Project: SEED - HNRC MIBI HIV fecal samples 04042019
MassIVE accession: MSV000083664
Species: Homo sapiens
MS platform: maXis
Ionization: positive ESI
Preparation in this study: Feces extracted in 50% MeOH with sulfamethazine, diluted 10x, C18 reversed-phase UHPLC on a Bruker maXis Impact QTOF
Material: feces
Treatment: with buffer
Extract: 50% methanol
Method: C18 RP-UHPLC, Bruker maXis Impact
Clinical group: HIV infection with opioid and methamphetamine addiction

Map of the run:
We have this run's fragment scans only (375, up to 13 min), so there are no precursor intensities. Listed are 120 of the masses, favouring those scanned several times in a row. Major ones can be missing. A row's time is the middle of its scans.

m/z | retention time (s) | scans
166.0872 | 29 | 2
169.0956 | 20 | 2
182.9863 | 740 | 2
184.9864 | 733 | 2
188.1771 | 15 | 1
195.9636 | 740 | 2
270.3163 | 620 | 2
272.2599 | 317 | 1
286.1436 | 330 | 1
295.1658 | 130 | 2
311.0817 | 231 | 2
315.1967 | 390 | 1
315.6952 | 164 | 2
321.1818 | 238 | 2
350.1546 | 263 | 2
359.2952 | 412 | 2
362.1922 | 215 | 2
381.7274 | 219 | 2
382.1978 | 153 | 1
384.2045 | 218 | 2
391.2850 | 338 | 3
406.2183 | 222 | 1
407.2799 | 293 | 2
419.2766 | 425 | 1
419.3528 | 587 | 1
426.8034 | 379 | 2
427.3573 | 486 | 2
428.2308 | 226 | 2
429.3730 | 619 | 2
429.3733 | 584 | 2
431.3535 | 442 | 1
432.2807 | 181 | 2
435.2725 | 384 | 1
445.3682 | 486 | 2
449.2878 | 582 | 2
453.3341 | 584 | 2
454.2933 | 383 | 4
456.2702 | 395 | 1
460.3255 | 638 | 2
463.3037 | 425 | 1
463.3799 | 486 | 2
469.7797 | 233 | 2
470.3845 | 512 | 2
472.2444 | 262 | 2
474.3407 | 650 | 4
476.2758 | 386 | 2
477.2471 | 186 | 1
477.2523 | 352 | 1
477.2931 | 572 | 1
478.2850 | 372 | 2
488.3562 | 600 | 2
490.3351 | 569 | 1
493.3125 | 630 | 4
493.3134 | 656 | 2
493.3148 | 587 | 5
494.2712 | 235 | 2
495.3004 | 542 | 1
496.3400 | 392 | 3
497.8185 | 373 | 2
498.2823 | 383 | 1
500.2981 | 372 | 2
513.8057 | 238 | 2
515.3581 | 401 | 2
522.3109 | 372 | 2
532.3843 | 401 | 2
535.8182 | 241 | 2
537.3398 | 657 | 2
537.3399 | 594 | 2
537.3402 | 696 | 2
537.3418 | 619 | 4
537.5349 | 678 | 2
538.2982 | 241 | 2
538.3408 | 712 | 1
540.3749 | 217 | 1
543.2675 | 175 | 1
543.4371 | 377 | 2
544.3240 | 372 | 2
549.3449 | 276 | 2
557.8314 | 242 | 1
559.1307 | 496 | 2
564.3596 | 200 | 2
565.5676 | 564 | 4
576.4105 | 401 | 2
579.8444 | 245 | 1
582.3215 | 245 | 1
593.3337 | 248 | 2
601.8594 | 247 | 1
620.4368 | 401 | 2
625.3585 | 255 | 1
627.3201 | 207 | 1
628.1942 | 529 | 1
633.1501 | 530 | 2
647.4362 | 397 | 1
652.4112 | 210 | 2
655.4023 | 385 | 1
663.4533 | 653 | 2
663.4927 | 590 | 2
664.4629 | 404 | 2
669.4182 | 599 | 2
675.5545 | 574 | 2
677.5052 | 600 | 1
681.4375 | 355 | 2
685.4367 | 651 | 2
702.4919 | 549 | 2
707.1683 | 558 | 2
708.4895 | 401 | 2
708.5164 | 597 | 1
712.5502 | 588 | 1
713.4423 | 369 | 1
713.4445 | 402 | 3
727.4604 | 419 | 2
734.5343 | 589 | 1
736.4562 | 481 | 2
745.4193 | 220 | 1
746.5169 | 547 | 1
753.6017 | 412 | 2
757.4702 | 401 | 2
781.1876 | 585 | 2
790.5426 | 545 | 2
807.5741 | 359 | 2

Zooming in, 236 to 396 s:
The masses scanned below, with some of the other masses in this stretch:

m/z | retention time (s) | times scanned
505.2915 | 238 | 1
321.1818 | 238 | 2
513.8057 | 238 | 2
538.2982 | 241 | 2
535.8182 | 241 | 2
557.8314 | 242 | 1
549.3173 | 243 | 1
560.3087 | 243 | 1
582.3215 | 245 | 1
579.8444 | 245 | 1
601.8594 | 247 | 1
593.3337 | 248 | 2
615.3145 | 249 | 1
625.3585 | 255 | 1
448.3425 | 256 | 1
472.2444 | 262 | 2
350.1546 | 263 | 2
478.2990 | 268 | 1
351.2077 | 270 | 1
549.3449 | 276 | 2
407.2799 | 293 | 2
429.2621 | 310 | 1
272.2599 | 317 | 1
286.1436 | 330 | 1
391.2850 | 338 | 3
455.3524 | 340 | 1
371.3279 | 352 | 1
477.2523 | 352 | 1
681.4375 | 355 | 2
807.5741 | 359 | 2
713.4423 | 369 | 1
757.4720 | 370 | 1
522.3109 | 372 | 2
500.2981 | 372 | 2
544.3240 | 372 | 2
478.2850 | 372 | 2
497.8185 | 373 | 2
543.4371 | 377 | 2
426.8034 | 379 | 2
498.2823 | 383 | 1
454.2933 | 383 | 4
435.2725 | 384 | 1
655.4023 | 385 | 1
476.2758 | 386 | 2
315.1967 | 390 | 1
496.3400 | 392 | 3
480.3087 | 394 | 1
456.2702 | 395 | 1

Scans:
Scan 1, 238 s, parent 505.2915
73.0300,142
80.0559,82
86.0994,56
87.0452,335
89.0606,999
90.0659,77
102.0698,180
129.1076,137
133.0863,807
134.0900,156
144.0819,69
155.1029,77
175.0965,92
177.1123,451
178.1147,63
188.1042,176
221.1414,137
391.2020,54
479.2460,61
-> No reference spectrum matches. No formula scored well. Fragments with one fitting formula: 144.0819 C10H10N+, 89.0606 C4H9O2+, 87.0452 C4H7O2+.

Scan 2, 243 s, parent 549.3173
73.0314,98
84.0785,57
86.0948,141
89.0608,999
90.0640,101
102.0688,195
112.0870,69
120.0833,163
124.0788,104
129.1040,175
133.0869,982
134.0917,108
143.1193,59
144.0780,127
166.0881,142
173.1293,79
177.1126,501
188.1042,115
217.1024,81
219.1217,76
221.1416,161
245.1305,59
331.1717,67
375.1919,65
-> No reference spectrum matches. No formula scored well. Fragments with one fitting formula: 166.0881 C9H12NO2+, 143.1193 C7H15N2O+, 133.0869 C6H13O3+, 112.0870 C5H10N3+, 89.0608 C4H9O2+.

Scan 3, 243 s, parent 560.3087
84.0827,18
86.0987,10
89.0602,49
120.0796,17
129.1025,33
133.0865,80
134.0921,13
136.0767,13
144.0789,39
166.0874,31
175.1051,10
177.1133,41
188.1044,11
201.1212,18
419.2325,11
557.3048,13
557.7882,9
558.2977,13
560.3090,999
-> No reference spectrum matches. No formula scored well. Fragments with one fitting formula: 136.0767 C8H10NO+, 89.0602 C4H9O2+.

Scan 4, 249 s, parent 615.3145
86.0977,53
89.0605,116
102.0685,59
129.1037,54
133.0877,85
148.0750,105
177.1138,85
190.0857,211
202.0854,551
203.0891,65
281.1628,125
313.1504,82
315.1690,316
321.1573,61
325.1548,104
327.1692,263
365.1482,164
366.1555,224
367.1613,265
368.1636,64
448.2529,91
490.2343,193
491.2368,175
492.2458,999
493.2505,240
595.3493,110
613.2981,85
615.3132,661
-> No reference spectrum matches. No formula scored well. Fragments with one fitting formula: 129.1037 C6H13N2O+, 89.0605 C4H9O2+, 86.0977 C5H12N+.

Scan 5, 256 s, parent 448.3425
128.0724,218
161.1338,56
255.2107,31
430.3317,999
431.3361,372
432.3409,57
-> Composition C27H46NO4+; not identified further. This scan alone may not settle the call.

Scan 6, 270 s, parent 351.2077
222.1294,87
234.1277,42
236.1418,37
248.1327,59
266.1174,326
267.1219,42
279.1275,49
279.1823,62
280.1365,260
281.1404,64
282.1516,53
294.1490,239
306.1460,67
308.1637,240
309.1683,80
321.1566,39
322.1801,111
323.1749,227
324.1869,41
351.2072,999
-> [M+H]+ of C22H26N2O2; best candidate, uncertain: vinpocetine, CCOC(=O)C1=CC2(CC)CCCN3CCc4c(n1c1ccccc41)C32.

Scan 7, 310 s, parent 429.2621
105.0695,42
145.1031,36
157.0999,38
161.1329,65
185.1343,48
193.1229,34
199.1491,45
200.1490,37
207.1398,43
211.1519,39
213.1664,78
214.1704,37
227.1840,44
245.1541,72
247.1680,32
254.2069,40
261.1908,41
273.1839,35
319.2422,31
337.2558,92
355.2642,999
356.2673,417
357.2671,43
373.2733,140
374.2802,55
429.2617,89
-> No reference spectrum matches. No formula scored well. Mass differences fit C2H2O3 to 355.2642. Fragments with one fitting formula: 161.1329 C12H17+.

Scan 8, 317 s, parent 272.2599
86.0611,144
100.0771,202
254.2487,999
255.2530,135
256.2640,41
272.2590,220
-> Likely formula C16H33NO2 ([M+H]+, ion C16H34NO2+). (p = 0.81).
Assigned peaks: 272.2590 precursor | 254.2487 C16H32NO+ (loss of H2O) | 100.0771 C5H10NO+ | 86.0611 C4H8NO+
Candidates for C16H33NO2 [M+H]+, with the chance of each: CCCCCCCCCCCCN1CCOC(O)C1 (in silico): 11% | none of these: 89%

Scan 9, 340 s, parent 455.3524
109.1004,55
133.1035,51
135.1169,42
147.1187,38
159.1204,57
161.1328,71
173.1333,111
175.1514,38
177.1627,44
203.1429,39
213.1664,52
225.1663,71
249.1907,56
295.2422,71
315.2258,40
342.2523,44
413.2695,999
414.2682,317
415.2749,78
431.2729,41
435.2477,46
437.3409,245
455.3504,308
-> Tentative composition C30H47O3+. Some main peaks are unassigned, so the spectrum may be mixed.

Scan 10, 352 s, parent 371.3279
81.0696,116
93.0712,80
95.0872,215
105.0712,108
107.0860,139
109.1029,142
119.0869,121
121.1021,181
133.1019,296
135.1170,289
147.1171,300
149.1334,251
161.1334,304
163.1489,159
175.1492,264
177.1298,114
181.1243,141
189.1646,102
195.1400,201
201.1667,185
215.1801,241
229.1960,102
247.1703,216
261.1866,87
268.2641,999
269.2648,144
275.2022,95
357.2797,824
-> Composition C21H43N2O3+; not identified further. This scan alone may not settle the call. (p = 0.93).
Assigned peaks: 268.2641 C17H34NO+ | 195.1400 C12H19O2+ | 189.1646 C14H21+ | 181.1243 C11H17O2+ | 175.1492 C13H19+ | 163.1489 C12H19+ | 161.1334 C12H17+ | 149.1334 C11H17+ | 147.1171 C11H15+ | 135.1170 C10H15+ | 133.1019 C10H13+ | 121.1021 C9H13+ | 119.0869 C9H11+ | 107.0860 C8H11+ | 105.0712 C8H9+ | 93.0712 C7H9+ | 81.0696 C6H9+

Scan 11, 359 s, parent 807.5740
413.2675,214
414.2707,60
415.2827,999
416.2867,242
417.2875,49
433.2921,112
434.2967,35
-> Composition C48H80NaO8+; not identified further.

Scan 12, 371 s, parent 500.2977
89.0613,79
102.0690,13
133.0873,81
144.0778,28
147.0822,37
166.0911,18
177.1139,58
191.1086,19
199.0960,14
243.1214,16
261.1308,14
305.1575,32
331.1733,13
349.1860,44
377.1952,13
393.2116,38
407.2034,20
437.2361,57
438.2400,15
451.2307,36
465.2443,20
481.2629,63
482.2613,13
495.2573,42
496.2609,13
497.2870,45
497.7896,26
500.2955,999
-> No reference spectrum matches. No formula scored well. Fragments with one fitting formula: 144.0778 C5H10N3O2+, 133.0873 C6H13O3+.

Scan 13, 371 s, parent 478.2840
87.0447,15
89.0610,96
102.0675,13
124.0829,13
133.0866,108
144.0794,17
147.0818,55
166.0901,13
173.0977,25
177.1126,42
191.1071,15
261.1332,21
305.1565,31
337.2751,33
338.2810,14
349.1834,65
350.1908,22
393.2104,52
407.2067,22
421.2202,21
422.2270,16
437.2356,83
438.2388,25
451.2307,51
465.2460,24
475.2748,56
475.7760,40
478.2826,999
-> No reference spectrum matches. No formula scored well. Fragments with one fitting formula: 133.0866 C6H13O3+, 89.0610 C4H9O2+, 87.0447 C4H7O2+.

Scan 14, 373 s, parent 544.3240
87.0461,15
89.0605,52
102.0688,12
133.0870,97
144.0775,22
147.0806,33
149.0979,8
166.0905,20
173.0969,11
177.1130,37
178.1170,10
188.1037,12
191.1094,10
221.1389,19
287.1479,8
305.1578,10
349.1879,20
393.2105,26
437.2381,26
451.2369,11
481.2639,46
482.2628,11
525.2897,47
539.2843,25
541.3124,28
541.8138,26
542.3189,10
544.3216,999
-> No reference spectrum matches. No formula scored well. Fragments with one fitting formula: 144.0775 C5H10N3O2+, 133.0870 C6H13O3+, 89.0605 C4H9O2+.

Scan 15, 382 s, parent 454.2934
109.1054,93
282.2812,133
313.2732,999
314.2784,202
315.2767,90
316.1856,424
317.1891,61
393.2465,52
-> Composition C21H45NO7P+; not identified further. This scan alone may not settle the call.

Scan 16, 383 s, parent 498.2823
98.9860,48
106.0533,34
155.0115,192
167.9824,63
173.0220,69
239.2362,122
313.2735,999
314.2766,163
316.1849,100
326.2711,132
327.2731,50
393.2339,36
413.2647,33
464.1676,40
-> Tentative composition C22H45NO9P+. This scan alone may not settle the call.

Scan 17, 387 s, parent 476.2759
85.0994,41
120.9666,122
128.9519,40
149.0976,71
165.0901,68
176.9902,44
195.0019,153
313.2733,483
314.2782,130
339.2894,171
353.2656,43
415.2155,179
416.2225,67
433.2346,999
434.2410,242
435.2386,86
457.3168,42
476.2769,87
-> Composition C21H44NNaO7P+; not identified further. This scan alone may not settle the call.

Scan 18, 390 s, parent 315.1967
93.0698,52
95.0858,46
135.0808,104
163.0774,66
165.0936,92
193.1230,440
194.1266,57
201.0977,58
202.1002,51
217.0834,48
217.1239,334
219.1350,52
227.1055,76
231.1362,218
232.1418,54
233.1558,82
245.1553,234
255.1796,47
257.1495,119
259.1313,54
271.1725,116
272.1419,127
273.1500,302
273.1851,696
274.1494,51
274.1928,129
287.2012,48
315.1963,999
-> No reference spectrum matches. No formula scored well. Mass differences fit C3H6 to 273.1500. Fragments with one fitting formula: 95.0858 C7H11+, 93.0698 C7H9+.

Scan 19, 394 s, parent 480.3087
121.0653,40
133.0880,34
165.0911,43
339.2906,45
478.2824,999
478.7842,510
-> Tentative composition C23H47NO7P+. Some main peaks are unassigned, so the spectrum may be mixed.

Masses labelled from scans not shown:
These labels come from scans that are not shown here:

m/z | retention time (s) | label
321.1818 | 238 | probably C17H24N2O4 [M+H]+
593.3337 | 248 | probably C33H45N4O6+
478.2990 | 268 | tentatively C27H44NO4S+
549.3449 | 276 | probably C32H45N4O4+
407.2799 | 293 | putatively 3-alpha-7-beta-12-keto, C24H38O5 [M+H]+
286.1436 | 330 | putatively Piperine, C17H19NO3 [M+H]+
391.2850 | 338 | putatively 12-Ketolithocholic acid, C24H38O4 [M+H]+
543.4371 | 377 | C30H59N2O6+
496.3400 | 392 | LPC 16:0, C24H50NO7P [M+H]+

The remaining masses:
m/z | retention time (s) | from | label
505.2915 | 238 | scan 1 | no label
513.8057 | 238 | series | probably a PEG-type polymer or detergent, one of a series 44.026 Da apart in neutral mass
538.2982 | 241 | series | probably a PEG-type polymer or detergent, one of a series 44.026 Da apart in neutral mass
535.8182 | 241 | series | probably a PEG-type polymer or detergent, one of a series 44.026 Da apart in neutral mass
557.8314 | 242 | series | probably a PEG-type polymer or detergent, one of a series 44.026 Da apart in neutral mass
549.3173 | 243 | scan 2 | no label
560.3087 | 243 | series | probably a PEG-type polymer or detergent, one of a series 44.026 Da apart in neutral mass
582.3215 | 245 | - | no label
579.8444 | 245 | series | probably a PEG-type polymer or detergent, one of a series 44.026 Da apart in neutral mass
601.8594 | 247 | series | probably a PEG-type polymer or detergent, one of a series 44.026 Da apart in neutral mass
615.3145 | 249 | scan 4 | no label
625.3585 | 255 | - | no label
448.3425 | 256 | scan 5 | probably C27H46NO4+
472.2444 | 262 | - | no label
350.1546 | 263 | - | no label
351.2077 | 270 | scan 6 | tentatively vinpocetine, C22H26N2O2 [M+H]+
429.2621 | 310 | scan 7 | no label
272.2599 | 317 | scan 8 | probably C16H33NO2 [M+H]+
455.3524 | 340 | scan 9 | tentatively C30H47O3+ (the spectrum may be mixed)
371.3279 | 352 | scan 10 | probably C21H43N2O3+
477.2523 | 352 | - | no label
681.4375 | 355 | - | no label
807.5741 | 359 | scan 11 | probably C48H80NaO8+
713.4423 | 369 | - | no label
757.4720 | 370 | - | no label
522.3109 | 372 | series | probably a PEG-type polymer or detergent, one of a series 44.026 Da apart in neutral mass
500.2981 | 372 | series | probably a PEG-type polymer or detergent, one of a series 44.026 Da apart in neutral mass
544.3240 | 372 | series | probably a PEG-type polymer or detergent, one of a series 44.026 Da apart in neutral mass
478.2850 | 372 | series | probably a PEG-type polymer or detergent, one of a series 44.026 Da apart in neutral mass
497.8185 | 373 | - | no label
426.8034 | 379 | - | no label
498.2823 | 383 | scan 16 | tentatively C22H45NO9P+
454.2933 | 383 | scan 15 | probably C21H45NO7P+
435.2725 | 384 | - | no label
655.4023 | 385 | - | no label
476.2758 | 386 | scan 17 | probably C21H44NNaO7P+
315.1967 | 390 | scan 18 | no label
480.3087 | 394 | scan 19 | tentatively C23H47NO7P+ (the spectrum may be mixed)
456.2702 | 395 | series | probably a PEG-type polymer or detergent, one of a series 44.026 Da apart in neutral mass